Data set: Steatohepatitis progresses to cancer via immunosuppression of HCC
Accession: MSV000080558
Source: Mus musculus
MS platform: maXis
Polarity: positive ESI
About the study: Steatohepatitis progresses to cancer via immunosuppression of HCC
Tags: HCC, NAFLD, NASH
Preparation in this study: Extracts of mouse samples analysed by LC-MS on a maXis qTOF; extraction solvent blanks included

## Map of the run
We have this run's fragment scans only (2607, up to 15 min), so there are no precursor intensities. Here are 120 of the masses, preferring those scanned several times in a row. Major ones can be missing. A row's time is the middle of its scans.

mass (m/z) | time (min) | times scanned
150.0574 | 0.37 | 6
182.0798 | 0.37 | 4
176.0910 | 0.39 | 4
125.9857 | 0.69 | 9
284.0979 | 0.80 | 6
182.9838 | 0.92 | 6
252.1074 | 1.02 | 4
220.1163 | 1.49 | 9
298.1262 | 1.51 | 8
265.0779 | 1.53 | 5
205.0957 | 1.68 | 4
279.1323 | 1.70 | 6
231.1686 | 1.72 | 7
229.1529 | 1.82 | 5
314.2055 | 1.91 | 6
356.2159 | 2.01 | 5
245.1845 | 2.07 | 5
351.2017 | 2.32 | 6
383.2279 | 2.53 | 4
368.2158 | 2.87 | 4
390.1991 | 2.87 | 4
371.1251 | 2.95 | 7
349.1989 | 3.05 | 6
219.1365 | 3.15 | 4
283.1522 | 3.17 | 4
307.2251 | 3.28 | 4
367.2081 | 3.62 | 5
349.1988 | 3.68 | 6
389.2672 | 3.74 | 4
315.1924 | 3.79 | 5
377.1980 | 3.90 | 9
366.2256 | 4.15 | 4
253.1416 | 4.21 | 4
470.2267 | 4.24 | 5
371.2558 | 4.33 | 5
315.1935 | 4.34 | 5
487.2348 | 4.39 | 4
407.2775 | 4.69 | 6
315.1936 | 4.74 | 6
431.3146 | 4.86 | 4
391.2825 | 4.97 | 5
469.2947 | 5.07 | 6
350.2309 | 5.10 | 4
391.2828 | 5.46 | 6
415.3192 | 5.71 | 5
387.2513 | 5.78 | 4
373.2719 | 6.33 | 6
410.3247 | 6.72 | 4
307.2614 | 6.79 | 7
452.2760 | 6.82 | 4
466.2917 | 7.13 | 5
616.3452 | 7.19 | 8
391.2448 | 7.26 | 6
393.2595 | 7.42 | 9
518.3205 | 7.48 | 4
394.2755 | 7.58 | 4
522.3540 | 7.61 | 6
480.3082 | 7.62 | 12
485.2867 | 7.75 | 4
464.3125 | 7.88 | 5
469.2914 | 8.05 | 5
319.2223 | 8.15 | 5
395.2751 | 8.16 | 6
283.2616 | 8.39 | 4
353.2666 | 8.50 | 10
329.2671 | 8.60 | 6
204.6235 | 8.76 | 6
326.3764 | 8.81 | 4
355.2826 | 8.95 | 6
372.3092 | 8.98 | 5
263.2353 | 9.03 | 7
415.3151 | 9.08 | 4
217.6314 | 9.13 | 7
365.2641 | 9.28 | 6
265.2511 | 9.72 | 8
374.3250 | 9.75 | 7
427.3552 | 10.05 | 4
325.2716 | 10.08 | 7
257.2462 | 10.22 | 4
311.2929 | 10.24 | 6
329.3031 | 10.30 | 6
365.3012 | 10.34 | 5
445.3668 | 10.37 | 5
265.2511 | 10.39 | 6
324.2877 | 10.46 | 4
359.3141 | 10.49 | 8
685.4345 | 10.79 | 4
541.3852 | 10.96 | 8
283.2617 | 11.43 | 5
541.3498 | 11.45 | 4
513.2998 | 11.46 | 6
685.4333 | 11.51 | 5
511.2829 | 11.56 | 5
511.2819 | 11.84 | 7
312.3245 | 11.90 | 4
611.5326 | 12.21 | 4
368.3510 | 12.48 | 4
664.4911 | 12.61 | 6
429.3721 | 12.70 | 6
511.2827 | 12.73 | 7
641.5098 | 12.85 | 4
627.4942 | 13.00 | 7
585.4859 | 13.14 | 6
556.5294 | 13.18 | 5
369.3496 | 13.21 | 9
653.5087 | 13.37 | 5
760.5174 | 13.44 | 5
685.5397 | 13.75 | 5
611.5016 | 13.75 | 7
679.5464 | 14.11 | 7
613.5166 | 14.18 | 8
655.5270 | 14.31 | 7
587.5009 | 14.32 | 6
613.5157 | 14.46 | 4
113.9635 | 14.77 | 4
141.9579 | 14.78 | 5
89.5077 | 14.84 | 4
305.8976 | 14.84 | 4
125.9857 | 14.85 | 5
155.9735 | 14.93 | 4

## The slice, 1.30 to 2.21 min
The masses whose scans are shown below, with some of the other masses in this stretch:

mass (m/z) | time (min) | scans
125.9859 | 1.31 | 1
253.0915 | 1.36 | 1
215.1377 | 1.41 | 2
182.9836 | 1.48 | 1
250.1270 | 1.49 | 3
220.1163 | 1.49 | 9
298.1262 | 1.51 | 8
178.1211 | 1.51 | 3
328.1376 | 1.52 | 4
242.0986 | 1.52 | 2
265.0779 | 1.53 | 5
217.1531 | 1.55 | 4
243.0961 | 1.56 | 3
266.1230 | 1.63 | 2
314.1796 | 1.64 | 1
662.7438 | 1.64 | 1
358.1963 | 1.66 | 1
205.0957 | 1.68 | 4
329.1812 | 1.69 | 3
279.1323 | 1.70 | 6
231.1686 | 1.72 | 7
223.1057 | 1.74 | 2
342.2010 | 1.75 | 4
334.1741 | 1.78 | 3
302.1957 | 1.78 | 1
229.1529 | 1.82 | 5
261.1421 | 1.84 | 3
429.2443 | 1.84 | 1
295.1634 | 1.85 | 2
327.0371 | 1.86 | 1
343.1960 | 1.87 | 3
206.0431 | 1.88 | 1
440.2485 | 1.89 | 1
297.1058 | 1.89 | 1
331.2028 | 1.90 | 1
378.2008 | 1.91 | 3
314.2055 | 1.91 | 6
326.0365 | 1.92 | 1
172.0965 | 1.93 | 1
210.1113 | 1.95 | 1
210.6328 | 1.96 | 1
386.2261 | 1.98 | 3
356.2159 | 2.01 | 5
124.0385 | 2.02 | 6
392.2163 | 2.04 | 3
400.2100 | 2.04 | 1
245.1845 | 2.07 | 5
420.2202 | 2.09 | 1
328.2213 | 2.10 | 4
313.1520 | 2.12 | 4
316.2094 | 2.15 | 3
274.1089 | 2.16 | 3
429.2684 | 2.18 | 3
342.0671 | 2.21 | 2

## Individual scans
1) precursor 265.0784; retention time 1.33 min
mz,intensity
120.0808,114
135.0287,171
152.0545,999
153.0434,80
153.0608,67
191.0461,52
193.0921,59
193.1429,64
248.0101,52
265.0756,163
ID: Best ion formula, uncertain: C10H14N2NaO5+. This ion alone may not settle the call.
Fragment ions: m/z 120.0808 C8H10N+; m/z 135.0287 C4H7O5+; m/z 152.0545 C4H10NO5+; m/z 191.0461 C9H7N2O3+; m/z 265.0756 C10H14N2NaO5+ precursor

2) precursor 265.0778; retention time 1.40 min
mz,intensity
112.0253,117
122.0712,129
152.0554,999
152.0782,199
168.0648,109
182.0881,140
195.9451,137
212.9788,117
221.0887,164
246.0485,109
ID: Composition C10H14N2NaO5+; not identified further. This ion alone may not settle the call.
Fragment ions: m/z 112.0253 CH6NO5+; m/z 152.0554 C4H10NO5+; m/z 168.0648 C8H10NO3+ (loss of C2H4NNaO2); m/z 221.0887 C9H14N2NaO3+ (loss of CO2)

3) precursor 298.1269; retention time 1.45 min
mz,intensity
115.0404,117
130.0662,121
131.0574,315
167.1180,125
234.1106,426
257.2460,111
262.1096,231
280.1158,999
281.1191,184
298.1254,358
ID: Best ion formula, uncertain: C14H20NO6+.
Structure candidates for C14H19NO6 [M+H]+, most likely first: COc1ccc(C=NC2C(O)OC(CO)C(O)C2O)cc1 (8%); CC1=C(C(=O)O)C(CCCCC(=O)O)C(C(=O)O)=C(C)N1 (4%); not listed (88%)
Fragment ions: m/z 130.0662 C9H8N+; m/z 234.1106 C13H16NO3+ (loss of CH2O2 + H2O); m/z 280.1158 C14H18NO5+ (loss of H2O); m/z 298.1254 C14H20NO6+ precursor

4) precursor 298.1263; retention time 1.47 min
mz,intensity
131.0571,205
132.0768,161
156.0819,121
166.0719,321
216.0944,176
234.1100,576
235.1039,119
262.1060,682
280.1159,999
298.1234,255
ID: Best ion formula, uncertain: C14H20NO6+.
Fragment ions: m/z 156.0819 C11H10N+; m/z 166.0719 C5H12NO5+; m/z 234.1100 C13H16NO3+ (loss of CH2O2 + H2O); m/z 262.1060 C14H16NO4+ (loss of 2 H2O); m/z 280.1159 C14H18NO5+ (loss of H2O)

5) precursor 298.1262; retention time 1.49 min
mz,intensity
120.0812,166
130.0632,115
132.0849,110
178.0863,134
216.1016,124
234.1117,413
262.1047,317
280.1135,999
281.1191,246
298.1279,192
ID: Composition C14H20NO6+; not identified further. This scan alone may not settle the call.

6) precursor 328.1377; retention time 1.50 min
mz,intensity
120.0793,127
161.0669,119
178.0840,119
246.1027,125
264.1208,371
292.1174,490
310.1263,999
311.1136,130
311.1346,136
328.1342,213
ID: Best ion formula, uncertain: C15H22NO7+.
Fragment ions: m/z 120.0793 C8H10N+; m/z 178.0840 C10H12NO2+; m/z 264.1208 C14H18NO4+ (loss of CH2O2 + H2O); m/z 292.1174 C15H18NO5+ (loss of 2 H2O); m/z 310.1263 C15H20NO6+ (loss of H2O); m/z 311.1136 C15H19O7+ (loss of NH3); m/z 328.1342 C15H22NO7+ precursor

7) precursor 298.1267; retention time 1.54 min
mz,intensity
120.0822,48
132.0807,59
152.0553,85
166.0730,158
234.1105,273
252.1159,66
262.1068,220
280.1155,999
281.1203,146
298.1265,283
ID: C14H20NO6+; most likely C14H19NO6 as [M+H]+. No structure assigned. Class: Carboxylic acids and derivatives.
Structure candidates for C14H19NO6 [M+H]+, most likely first: O=C(O)C(Cc1ccccc1)NCC1(O)OCC(O)C1O (24%); O=C(O)C(Cc1ccccc1)NCC(=O)C(O)C(O)CO (19%); not listed (57%)
Fragment ions: m/z 132.0807 C9H10N+; m/z 152.0553 C4H10NO5+; m/z 234.1105 C13H16NO3+ (loss of CH2O2 + H2O); m/z 262.1068 C14H16NO4+ (loss of 2 H2O); m/z 280.1155 C14H18NO5+ (loss of H2O); m/z 298.1265 C14H20NO6+ precursor

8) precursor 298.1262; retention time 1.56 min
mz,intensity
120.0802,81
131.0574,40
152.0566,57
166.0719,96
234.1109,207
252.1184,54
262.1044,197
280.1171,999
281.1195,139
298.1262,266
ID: Composition C14H20NO6+; not identified further. Class: Carboxylic acids and derivatives.
Fragment ions: m/z 120.0802 C8H10N+; m/z 166.0719 C5H12NO5+; m/z 234.1109 C13H16NO3+ (loss of CH2O2 + H2O); m/z 262.1044 C14H16NO4+ (loss of 2 H2O); m/z 280.1171 C14H18NO5+ (loss of H2O); m/z 298.1262 C14H20NO6+ precursor

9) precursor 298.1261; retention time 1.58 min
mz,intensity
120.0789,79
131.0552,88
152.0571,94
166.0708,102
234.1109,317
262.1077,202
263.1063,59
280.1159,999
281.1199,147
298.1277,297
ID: C14H20NO6+; most likely C14H19NO6 as [M+H]+. No structure assigned. Class: Carboxylic acids and derivatives.
Structure candidates for C14H19NO6 [M+H]+, most likely first: O=C(O)C(Cc1ccccc1)NCC1(O)OCC(O)C1O (24%); O=C(O)C(Cc1ccccc1)NCC(=O)C(O)C(O)CO (19%); not listed (57%)
Fragment ions: m/z 120.0789 C8H10N+; m/z 166.0708 C5H12NO5+; m/z 234.1109 C13H16NO3+ (loss of CH2O2 + H2O); m/z 262.1077 C14H16NO4+ (loss of 2 H2O); m/z 280.1159 C14H18NO5+ (loss of H2O); m/z 298.1277 C14H20NO6+ precursor

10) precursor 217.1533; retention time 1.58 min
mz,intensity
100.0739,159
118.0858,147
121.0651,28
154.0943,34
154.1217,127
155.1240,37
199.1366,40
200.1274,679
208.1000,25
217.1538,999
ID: C10H21N2O3+; most likely C10H20N2O3 as [M+H]+. No structure assigned.
Structure candidates for C10H20N2O3 [M+H]+, most likely first: 2-(5-aminopentanoylamino)-3-methylbutanoic acid, CC(C)C(NC(=O)CCCCN)C(=O)O (14%); not listed (86%)
Fragment ions: m/z 100.0739 C5H10NO+; m/z 118.0858 C5H12NO2+ (loss of C5H9NO); m/z 121.0651 C8H9O+; m/z 154.1217 C9H16NO+ (loss of CH5NO2); m/z 200.1274 C10H18NO3+ (loss of NH3); m/z 217.1538 C10H21N2O3+ precursor

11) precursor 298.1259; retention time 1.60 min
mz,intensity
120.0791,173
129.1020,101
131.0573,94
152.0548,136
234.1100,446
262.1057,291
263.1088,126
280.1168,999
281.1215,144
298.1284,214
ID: C14H20NO6+; most likely C14H19NO6 as [M+H]+. No structure assigned. Class: Carboxylic acids and derivatives.
Structure candidates for C14H19NO6 [M+H]+, most likely first: O=C(O)C(Cc1ccccc1)NCC1(O)OCC(O)C1O (24%); O=C(O)C(Cc1ccccc1)NCC(=O)C(O)C(O)CO (19%); not listed (57%)
Fragment ions: m/z 120.0791 C8H10N+; m/z 152.0548 C4H10NO5+; m/z 234.1100 C13H16NO3+ (loss of CH2O2 + H2O); m/z 262.1057 C14H16NO4+ (loss of 2 H2O); m/z 280.1168 C14H18NO5+ (loss of H2O); m/z 298.1284 C14H20NO6+ precursor

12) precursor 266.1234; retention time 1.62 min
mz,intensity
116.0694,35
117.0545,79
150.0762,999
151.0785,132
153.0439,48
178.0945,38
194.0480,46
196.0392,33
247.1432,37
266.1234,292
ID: C11H16N5O3+; most likely C11H15N5O3 as [M+H]+. No structure assigned.
Fragment ions: m/z 117.0545 C5H9O3+; m/z 150.0762 C6H8N5+; m/z 266.1234 C11H16N5O3+ precursor

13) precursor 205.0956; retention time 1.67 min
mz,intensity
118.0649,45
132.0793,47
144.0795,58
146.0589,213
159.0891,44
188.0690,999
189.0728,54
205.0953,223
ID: Putatively Tryptophan (C11H12N2O2, [M+H]+): NC(Cc1c[nH]c2ccccc12)C(=O)O Could also be O=C(O)CNCc1c[nH]c2ccccc12. Compound class: Indoles and derivatives.
Fragment ions: m/z 118.0649 C8H8N+ (loss of C3H5NO2); m/z 132.0793 C9H10N+ (loss of C2H3NO2); m/z 144.0795 C10H10N+ (loss of CH3NO2); m/z 146.0589 C9H8NO+ (loss of C2H5NO); m/z 188.0690 C11H10NO2+ (loss of NH3); m/z 205.0953 C11H13N2O2+ precursor

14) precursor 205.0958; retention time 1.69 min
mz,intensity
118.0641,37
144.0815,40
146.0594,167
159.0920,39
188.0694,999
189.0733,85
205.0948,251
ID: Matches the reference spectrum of Tryptophan. Formula C11H12N2O2, ion [M+H]+, structure NC(Cc1c[nH]c2ccccc12)C(=O)O. Alternative with the same formula: O=C(O)CNCc1c[nH]c2ccccc12.
Fragment ions: m/z 118.0641 C8H8N+ (loss of C3H5NO2); m/z 144.0815 C10H10N+ (loss of CH3NO2); m/z 146.0594 C9H8NO+ (loss of C2H5NO); m/z 159.0920 C10H11N2+ (loss of CH2O2); m/z 188.0694 C11H10NO2+ (loss of NH3); m/z 205.0948 C11H13N2O2+ precursor

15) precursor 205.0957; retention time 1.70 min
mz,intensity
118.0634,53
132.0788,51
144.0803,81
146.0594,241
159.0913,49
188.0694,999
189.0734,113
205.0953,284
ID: [M+H]+ of Tryptophan (C11H12N2O2); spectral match. NC(Cc1c[nH]c2ccccc12)C(=O)O The isomer O=C(O)CNCc1c[nH]c2ccccc12 fits about as well. (Indoles and derivatives).
Fragment ions: m/z 118.0634 C8H8N+ (loss of C3H5NO2); m/z 132.0788 C9H10N+ (loss of C2H3NO2); m/z 144.0803 C10H10N+ (loss of CH3NO2); m/z 146.0594 C9H8NO+ (loss of C2H5NO); m/z 159.0913 C10H11N2+ (loss of CH2O2); m/z 188.0694 C11H10NO2+ (loss of NH3); m/z 205.0953 C11H13N2O2+ precursor

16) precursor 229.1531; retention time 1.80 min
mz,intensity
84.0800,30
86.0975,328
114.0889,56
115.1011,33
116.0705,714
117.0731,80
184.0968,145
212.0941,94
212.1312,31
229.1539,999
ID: C11H21N2O3+; most likely C11H20N2O3 as [M+H]+. No structure assigned. Class: Carboxylic acids and derivatives.
Structure candidates for C11H20N2O3 [M+H]+, most likely first: H-Ile-Pro-OH, CCC(C)C(N)C(=O)N1CCCC1C(=O)O (6%); Leucylproline, CC(C)CC(N)C(=O)N1CCCC1C(=O)O (4%); not listed (90%)
Fragment ions: m/z 84.0800 C5H10N+; m/z 86.0975 C5H12N+; m/z 116.0705 C5H10NO2+; m/z 184.0968 C9H14NO3+ (loss of C2H7N); m/z 229.1539 C11H21N2O3+ precursor

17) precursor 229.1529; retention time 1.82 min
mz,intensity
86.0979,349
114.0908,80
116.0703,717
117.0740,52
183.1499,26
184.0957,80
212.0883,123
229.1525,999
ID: C11H21N2O3+; most likely C11H20N2O3 as [M+H]+. No structure assigned. Class: Carboxylic acids and derivatives.
Structure candidates for C11H20N2O3 [M+H]+, most likely first: H-Ile-Pro-OH, CCC(C)C(N)C(=O)N1CCCC1C(=O)O (32%); Leucylproline, CC(C)CC(N)C(=O)N1CCCC1C(=O)O (6%); not listed (62%)
Fragment ions: m/z 114.0908 C6H12NO+; m/z 116.0703 C5H10NO2+; m/z 184.0957 C9H14NO3+ (loss of C2H7N); m/z 229.1525 C11H21N2O3+ precursor

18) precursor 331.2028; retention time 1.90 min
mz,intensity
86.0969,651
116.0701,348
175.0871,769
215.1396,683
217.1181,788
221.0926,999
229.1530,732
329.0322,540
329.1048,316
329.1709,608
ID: By mass alone: 116.0701 C5H10NO2+, 86.0969 C5H12N+. Possible markers: 86.0969 (leucine or isoleucine immonium). No formula scored well. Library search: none.

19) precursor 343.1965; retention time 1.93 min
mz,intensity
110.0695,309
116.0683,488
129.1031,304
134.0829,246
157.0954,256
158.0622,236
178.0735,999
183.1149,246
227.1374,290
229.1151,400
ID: Best ion formula, uncertain: C15H27N4O5+. This scan alone may not settle the call.
Fragment ions: m/z 110.0695 C5H8N3+; m/z 129.1031 C6H13N2O+; m/z 157.0954 C7H13N2O2+; m/z 227.1374 C11H19N2O3+

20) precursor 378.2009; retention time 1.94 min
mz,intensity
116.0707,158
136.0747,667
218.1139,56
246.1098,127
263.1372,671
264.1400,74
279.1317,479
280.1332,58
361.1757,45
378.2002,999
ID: Tentatively Val-Tyr-Pro, CC(C)C(N)C(=O)NC(Cc1ccc(O)cc1)C(=O)N1CCCC1C(=O)O or a related isomer (C19H27N3O5, [M+H]+). Class: Carboxylic acids and derivatives.
Structure candidates for C19H27N3O5 [M+H]+, most likely first: Val-Tyr-Pro, CC(C)C(N)C(=O)NC(Cc1ccc(O)cc1)C(=O)N1CCCC1C(=O)O (13%); NCCCCC(=O)NC(Cc1ccc(O)cc1)C(=O)N1CCCC1C(=O)O (in silico) (11%); Tyr-Val-Pro, CC(C)C(NC(=O)C(N)Cc1ccc(O)cc1)C(=O)N1CCCC1C(=O)O (7%); not listed (69%)
Fragment ions: m/z 116.0707 C5H10NO2+; m/z 136.0747 C8H10NO+; m/z 218.1139 C8H16N3O4+; m/z 263.1372 C14H19N2O3+; m/z 279.1317 C14H19N2O4+ (loss of C5H9NO); m/z 361.1757 C19H25N2O5+ (loss of NH3); m/z 378.2002 C19H28N3O5+ precursor

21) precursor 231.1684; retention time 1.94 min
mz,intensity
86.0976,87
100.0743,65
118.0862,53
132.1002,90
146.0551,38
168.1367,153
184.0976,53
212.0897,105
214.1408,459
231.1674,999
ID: C11H23N2O3+; most likely C11H22N2O3 as [M+H]+. No structure assigned.

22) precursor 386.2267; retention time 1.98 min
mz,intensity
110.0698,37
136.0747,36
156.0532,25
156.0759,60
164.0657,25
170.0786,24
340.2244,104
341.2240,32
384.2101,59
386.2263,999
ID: Best ion formula, uncertain: C18H32N3O6+. This scan alone may not settle the call.
Fragment ions: m/z 110.0698 C5H8N3+; m/z 136.0747 C8H10NO+; m/z 156.0759 C6H10N3O2+; m/z 164.0657 C4H10N3O4+; m/z 340.2244 C17H30N3O4+ (loss of CH2O2); m/z 386.2263 C18H32N3O6+ precursor

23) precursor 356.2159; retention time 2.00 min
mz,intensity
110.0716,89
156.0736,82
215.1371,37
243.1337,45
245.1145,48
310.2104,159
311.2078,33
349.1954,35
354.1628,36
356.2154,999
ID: Best ion formula, uncertain: C17H30N3O5+. This scan alone may not settle the call.
Fragment ions: m/z 110.0716 C5H8N3+; m/z 215.1371 C10H19N2O3+; m/z 243.1337 C11H19N2O4+; m/z 310.2104 C16H28N3O3+ (loss of CH2O2); m/z 356.2154 C17H30N3O5+ precursor

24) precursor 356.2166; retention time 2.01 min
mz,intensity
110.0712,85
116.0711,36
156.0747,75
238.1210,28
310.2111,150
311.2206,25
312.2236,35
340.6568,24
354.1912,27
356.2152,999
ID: Best ion formula, uncertain: C17H30N3O5+. This scan alone may not settle the call.
Fragment ions: m/z 110.0712 C5H8N3+; m/z 116.0711 C5H10NO2+; m/z 156.0747 C6H10N3O2+; m/z 238.1210 C16H16NO+; m/z 310.2111 C16H28N3O3+ (loss of CH2O2); m/z 356.2152 C17H30N3O5+ precursor

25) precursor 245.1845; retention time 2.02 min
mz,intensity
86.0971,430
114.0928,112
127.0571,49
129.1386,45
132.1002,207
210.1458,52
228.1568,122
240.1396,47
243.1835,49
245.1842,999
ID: C12H25N2O3+; most likely C12H24N2O3 as [M+H]+. No structure assigned. Class: Carboxylic acids and derivatives.
Fragment ions: m/z 86.0971 C5H12N+; m/z 129.1386 C7H17N2+; m/z 132.1002 C6H14NO2+; m/z 228.1568 C12H22NO3+ (loss of NH3); m/z 245.1842 C12H25N2O3+ precursor

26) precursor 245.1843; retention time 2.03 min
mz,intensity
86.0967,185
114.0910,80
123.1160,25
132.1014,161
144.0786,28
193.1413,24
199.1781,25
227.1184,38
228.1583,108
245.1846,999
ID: C12H25N2O3+; most likely C12H24N2O3 as [M+H]+. No structure assigned.
Fragment ions: m/z 86.0967 C5H12N+; m/z 114.0910 C6H12NO+; m/z 123.1160 C9H15+; m/z 132.1014 C6H14NO2+; m/z 199.1781 C11H23N2O+ (loss of CH2O2); m/z 228.1583 C12H22NO3+ (loss of NH3); m/z 245.1846 C12H25N2O3+ precursor

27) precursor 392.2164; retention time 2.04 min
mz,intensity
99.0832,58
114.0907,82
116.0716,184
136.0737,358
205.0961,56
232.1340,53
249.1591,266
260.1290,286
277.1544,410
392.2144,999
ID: Tentatively Leu-Tyr-Pro, CC(C)CC(N)C(=O)NC(Cc1ccc(O)cc1)C(=O)N1CCCC1C(=O)O or a related isomer (C20H29N3O5, [M+H]+). Class: Carboxylic acids and derivatives.
Structure candidates for C20H29N3O5 [M+H]+, most likely first: Leu-Tyr-Pro, CC(C)CC(N)C(=O)NC(Cc1ccc(O)cc1)C(=O)N1CCCC1C(=O)O (8%); Ile-Tyr-Pro, CCC(C)C(N)C(=O)NC(Cc1ccc(O)cc1)C(=O)N1CCCC1C(=O)O (5%); Tyr-Ile-Pro, CCC(C)C(NC(=O)C(N)Cc1ccc(O)cc1)C(=O)N1CCCC1C(=O)O (4%); Tyr-Leu-Pro, CC(C)CC(NC(=O)C(N)Cc1ccc(O)cc1)C(=O)N1CCCC1C(=O)O (4%); NCCCCCC(=O)NC(Cc1ccc(O)cc1)C(=O)N1CCCC1C(=O)O (in silico) (3%); not listed (76%)
Fragment ions: m/z 114.0907 C6H12NO+; m/z 116.0716 C5H10NO2+; m/z 136.0737 C8H10NO+; m/z 205.0961 C11H13N2O2+; m/z 232.1340 C14H18NO2+; m/z 249.1591 C14H21N2O2+; m/z 260.1290 C15H18NO3+; m/z 277.1544 C15H21N2O3+; m/z 392.2144 C20H30N3O5+ precursor

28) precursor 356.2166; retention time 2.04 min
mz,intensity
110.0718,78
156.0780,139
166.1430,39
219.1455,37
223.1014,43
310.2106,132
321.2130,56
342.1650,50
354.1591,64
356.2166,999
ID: Best ion formula, uncertain: C17H30N3O5+. This scan alone may not settle the call.
Fragment ions: m/z 110.0718 C5H8N3+; m/z 310.2106 C16H28N3O3+ (loss of CH2O2); m/z 356.2166 C17H30N3O5+ precursor

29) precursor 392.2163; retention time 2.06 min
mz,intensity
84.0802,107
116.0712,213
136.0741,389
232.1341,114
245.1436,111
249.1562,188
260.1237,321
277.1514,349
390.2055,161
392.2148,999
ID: Best ion formula, uncertain: C20H30N3O5+. This scan alone may not settle the call.
Structure candidates for C20H29N3O5 [M+H]+, most likely first: Leu-Tyr-Pro, CC(C)CC(N)C(=O)NC(Cc1ccc(O)cc1)C(=O)N1CCCC1C(=O)O (11%); Ile-Tyr-Pro, CCC(C)C(N)C(=O)NC(Cc1ccc(O)cc1)C(=O)N1CCCC1C(=O)O (6%); Tyr-Leu-Pro, CC(C)CC(NC(=O)C(N)Cc1ccc(O)cc1)C(=O)N1CCCC1C(=O)O (6%); Tyr-Ile-Pro, CCC(C)C(NC(=O)C(N)Cc1ccc(O)cc1)C(=O)N1CCCC1C(=O)O (3%); not listed (74%)
Fragment ions: m/z 84.0802 C5H10N+; m/z 116.0712 C5H10NO2+; m/z 136.0741 C8H10NO+; m/z 232.1341 C14H18NO2+; m/z 260.1237 C10H18N3O5+; m/z 277.1514 C15H21N2O3+; m/z 392.2148 C20H30N3O5+ precursor

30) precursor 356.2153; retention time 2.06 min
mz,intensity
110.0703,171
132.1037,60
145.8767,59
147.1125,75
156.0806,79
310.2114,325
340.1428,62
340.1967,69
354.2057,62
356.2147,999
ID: Best ion formula, uncertain: C17H30N3O5+. This scan alone may not settle the call.
Fragment ions: m/z 110.0703 C5H8N3+; m/z 147.1125 C6H15N2O2+; m/z 156.0806 C11H10N+; m/z 310.2114 C16H28N3O3+ (loss of CH2O2); m/z 356.2147 C17H30N3O5+ precursor

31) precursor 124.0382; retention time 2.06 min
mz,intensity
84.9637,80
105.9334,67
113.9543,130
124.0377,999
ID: Best ion formula, uncertain: C6H6NO2+.

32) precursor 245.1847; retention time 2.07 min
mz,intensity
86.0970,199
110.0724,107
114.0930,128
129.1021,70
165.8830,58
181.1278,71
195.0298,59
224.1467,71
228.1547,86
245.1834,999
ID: Best ion formula, uncertain: C12H25N2O3+.

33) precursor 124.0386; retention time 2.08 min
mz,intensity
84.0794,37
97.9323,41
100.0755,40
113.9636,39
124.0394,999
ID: Best ion formula, uncertain: C6H6NO2+.

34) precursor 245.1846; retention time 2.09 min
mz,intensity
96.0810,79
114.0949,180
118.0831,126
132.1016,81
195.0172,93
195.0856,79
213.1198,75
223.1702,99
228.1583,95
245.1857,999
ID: Composition C12H25N2O3+; not identified further. This scan alone may not settle the call.

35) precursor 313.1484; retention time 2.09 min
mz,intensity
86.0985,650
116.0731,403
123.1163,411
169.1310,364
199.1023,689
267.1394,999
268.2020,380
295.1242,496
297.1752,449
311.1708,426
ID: No formula scored well. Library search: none.

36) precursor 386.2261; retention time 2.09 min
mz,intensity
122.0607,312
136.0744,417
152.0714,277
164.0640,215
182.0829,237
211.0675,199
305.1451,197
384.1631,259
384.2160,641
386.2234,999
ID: Best ion formula, uncertain: C18H32N3O6+. This scan alone may not settle the call.

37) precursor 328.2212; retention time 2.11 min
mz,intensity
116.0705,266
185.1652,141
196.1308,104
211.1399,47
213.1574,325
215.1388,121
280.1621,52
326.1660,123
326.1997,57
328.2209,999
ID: C16H30N3O4+; most likely C16H29N3O4 as [M+H]+. No structure assigned.
Structure candidates for C16H29N3O4 [M+H]+, most likely first: Ile-Val-Pro, CCC(C)C(N)C(=O)NC(C(=O)N1CCCC1C(=O)O)C(C)C (14%); Val-Ile-Pro, CCC(C)C(NC(=O)C(N)C(C)C)C(=O)N1CCCC1C(=O)O (11%); Val-Leu-Pro, CC(C)CC(NC(=O)C(N)C(C)C)C(=O)N1CCCC1C(=O)O (11%); Leu-Val-Pro, CC(C)CC(N)C(=O)NC(C(=O)N1CCCC1C(=O)O)C(C)C (10%); not listed (54%)
Fragment ions: m/z 116.0705 C5H10NO2+; m/z 185.1652 C10H21N2O+; m/z 196.1308 C11H18NO2+; m/z 213.1574 C11H21N2O2+; m/z 215.1388 C10H19N2O3+; m/z 280.1621 C14H22N3O3+; m/z 328.2209 C16H30N3O4+ precursor

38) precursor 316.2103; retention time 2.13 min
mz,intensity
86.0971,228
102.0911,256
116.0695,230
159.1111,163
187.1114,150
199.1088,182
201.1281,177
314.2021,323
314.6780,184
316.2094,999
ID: Best ion formula, uncertain: C16H30NO5+. This scan alone may not settle the call.

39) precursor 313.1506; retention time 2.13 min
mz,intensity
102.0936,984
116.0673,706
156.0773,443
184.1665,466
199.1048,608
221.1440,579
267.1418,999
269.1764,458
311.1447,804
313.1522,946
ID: Best ion formula, uncertain: C16H22N2NaO3+. This ion alone may not settle the call. Some main peaks are unassigned, so the spectrum may be mixed.

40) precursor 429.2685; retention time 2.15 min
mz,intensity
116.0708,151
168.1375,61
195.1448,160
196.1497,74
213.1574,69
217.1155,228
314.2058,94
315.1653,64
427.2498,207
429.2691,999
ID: Best ion formula, uncertain: C20H37N4O6+. This scan alone may not settle the call.
Fragment ions: m/z 116.0708 C5H10NO2+; m/z 168.1375 C10H18NO+; m/z 195.1448 C6H19N4O3+; m/z 213.1574 C11H21N2O2+; m/z 217.1155 C9H17N2O4+; m/z 314.2058 C15H28N3O4+; m/z 315.1653 C13H23N4O5+; m/z 429.2691 C20H37N4O6+ precursor

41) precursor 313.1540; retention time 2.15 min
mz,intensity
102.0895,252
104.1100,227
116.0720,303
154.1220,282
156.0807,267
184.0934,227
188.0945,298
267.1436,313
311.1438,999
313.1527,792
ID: Best ion formula, uncertain: C16H22N2NaO3+. This ion alone may not settle the call.

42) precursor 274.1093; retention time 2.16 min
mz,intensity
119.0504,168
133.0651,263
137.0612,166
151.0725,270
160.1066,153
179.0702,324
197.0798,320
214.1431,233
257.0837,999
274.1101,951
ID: Mass differences fit NH3 to 257.0837. No formula scored well. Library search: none.

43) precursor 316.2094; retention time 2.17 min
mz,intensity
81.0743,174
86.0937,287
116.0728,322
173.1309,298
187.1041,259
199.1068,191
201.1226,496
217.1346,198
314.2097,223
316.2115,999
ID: Best ion formula, uncertain: C16H30NO5+. This scan alone may not settle the call. Some main peaks are unassigned, so the spectrum may be mixed.

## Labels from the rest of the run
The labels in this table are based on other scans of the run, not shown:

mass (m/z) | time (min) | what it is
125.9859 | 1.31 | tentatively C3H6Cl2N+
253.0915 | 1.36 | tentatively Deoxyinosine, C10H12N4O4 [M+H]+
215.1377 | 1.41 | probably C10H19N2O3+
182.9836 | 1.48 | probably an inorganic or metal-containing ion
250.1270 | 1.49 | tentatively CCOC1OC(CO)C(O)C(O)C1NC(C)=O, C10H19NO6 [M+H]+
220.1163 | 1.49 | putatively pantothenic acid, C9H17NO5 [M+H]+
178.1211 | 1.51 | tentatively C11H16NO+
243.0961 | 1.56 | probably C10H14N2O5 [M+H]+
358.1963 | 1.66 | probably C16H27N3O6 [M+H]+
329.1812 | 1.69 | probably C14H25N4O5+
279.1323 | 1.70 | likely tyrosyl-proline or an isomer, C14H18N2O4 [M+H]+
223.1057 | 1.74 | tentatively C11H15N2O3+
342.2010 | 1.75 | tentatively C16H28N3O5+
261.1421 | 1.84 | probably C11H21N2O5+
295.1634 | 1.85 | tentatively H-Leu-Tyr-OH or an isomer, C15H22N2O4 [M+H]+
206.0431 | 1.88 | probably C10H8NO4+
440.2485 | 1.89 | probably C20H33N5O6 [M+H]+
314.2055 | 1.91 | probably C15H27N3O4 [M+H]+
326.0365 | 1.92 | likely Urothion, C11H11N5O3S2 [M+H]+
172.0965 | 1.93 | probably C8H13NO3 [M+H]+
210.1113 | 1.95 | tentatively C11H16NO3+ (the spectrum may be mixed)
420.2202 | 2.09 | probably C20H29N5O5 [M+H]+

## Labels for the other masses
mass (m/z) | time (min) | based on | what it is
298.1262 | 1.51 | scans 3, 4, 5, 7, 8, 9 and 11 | probably C14H19NO6 [M+H]+
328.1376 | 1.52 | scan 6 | tentatively C15H22NO7+
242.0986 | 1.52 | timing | probably [M+Na]+ of the molecule that gives 220.1163 (putatively pantothenic acid)
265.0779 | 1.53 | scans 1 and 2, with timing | probably [M+Na]+ of the molecule that gives 243.0961 (C10H14N2O5)
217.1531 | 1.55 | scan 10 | probably C10H20N2O3 [M+H]+
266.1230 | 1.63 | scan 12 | probably C11H15N5O3 [M+H]+
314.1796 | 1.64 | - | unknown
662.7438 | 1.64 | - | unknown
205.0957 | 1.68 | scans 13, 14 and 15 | putatively Tryptophan or an isomer, C11H12N2O2 [M+H]+
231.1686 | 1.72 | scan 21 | probably C11H22N2O3 [M+H]+
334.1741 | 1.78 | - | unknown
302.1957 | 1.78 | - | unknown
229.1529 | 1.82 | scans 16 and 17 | probably C11H20N2O3 [M+H]+
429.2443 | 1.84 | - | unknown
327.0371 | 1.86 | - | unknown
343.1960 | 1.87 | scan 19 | tentatively C15H27N4O5+
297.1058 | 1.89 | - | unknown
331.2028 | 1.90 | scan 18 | unknown
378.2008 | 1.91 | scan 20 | tentatively Val-Tyr-Pro or an isomer, C19H27N3O5 [M+H]+
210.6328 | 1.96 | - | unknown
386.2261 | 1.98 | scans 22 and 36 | tentatively C18H32N3O6+
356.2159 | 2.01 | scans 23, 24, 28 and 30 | tentatively C17H30N3O5+
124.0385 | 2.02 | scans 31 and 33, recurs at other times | tentatively C6H6NO2+ (perhaps background, or a peak's tail)
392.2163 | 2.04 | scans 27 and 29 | tentatively Leu-Tyr-Pro or an isomer, C20H29N3O5 [M+H]+
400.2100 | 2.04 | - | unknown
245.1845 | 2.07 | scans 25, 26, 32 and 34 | probably C12H24N2O3 [M+H]+
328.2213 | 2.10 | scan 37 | probably C16H29N3O4 [M+H]+
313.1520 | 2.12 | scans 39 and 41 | tentatively C16H22N2NaO3+ (the spectrum may be mixed)
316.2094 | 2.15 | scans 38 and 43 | tentatively C16H30NO5+
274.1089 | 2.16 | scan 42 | unknown
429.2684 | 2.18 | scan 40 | tentatively C20H37N4O6+
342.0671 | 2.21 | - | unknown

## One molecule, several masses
- At 1.49 min, 2 masses probably come from one molecule, putatively pantothenic acid (C9H17NO5): 220.1163 [M+H]+ and 242.0986 [M+Na]+.
- At 1.56 min, 2 masses probably come from one molecule, C10H14N2O5: 243.0961 [M+H]+ and 265.0779 [M+Na]+.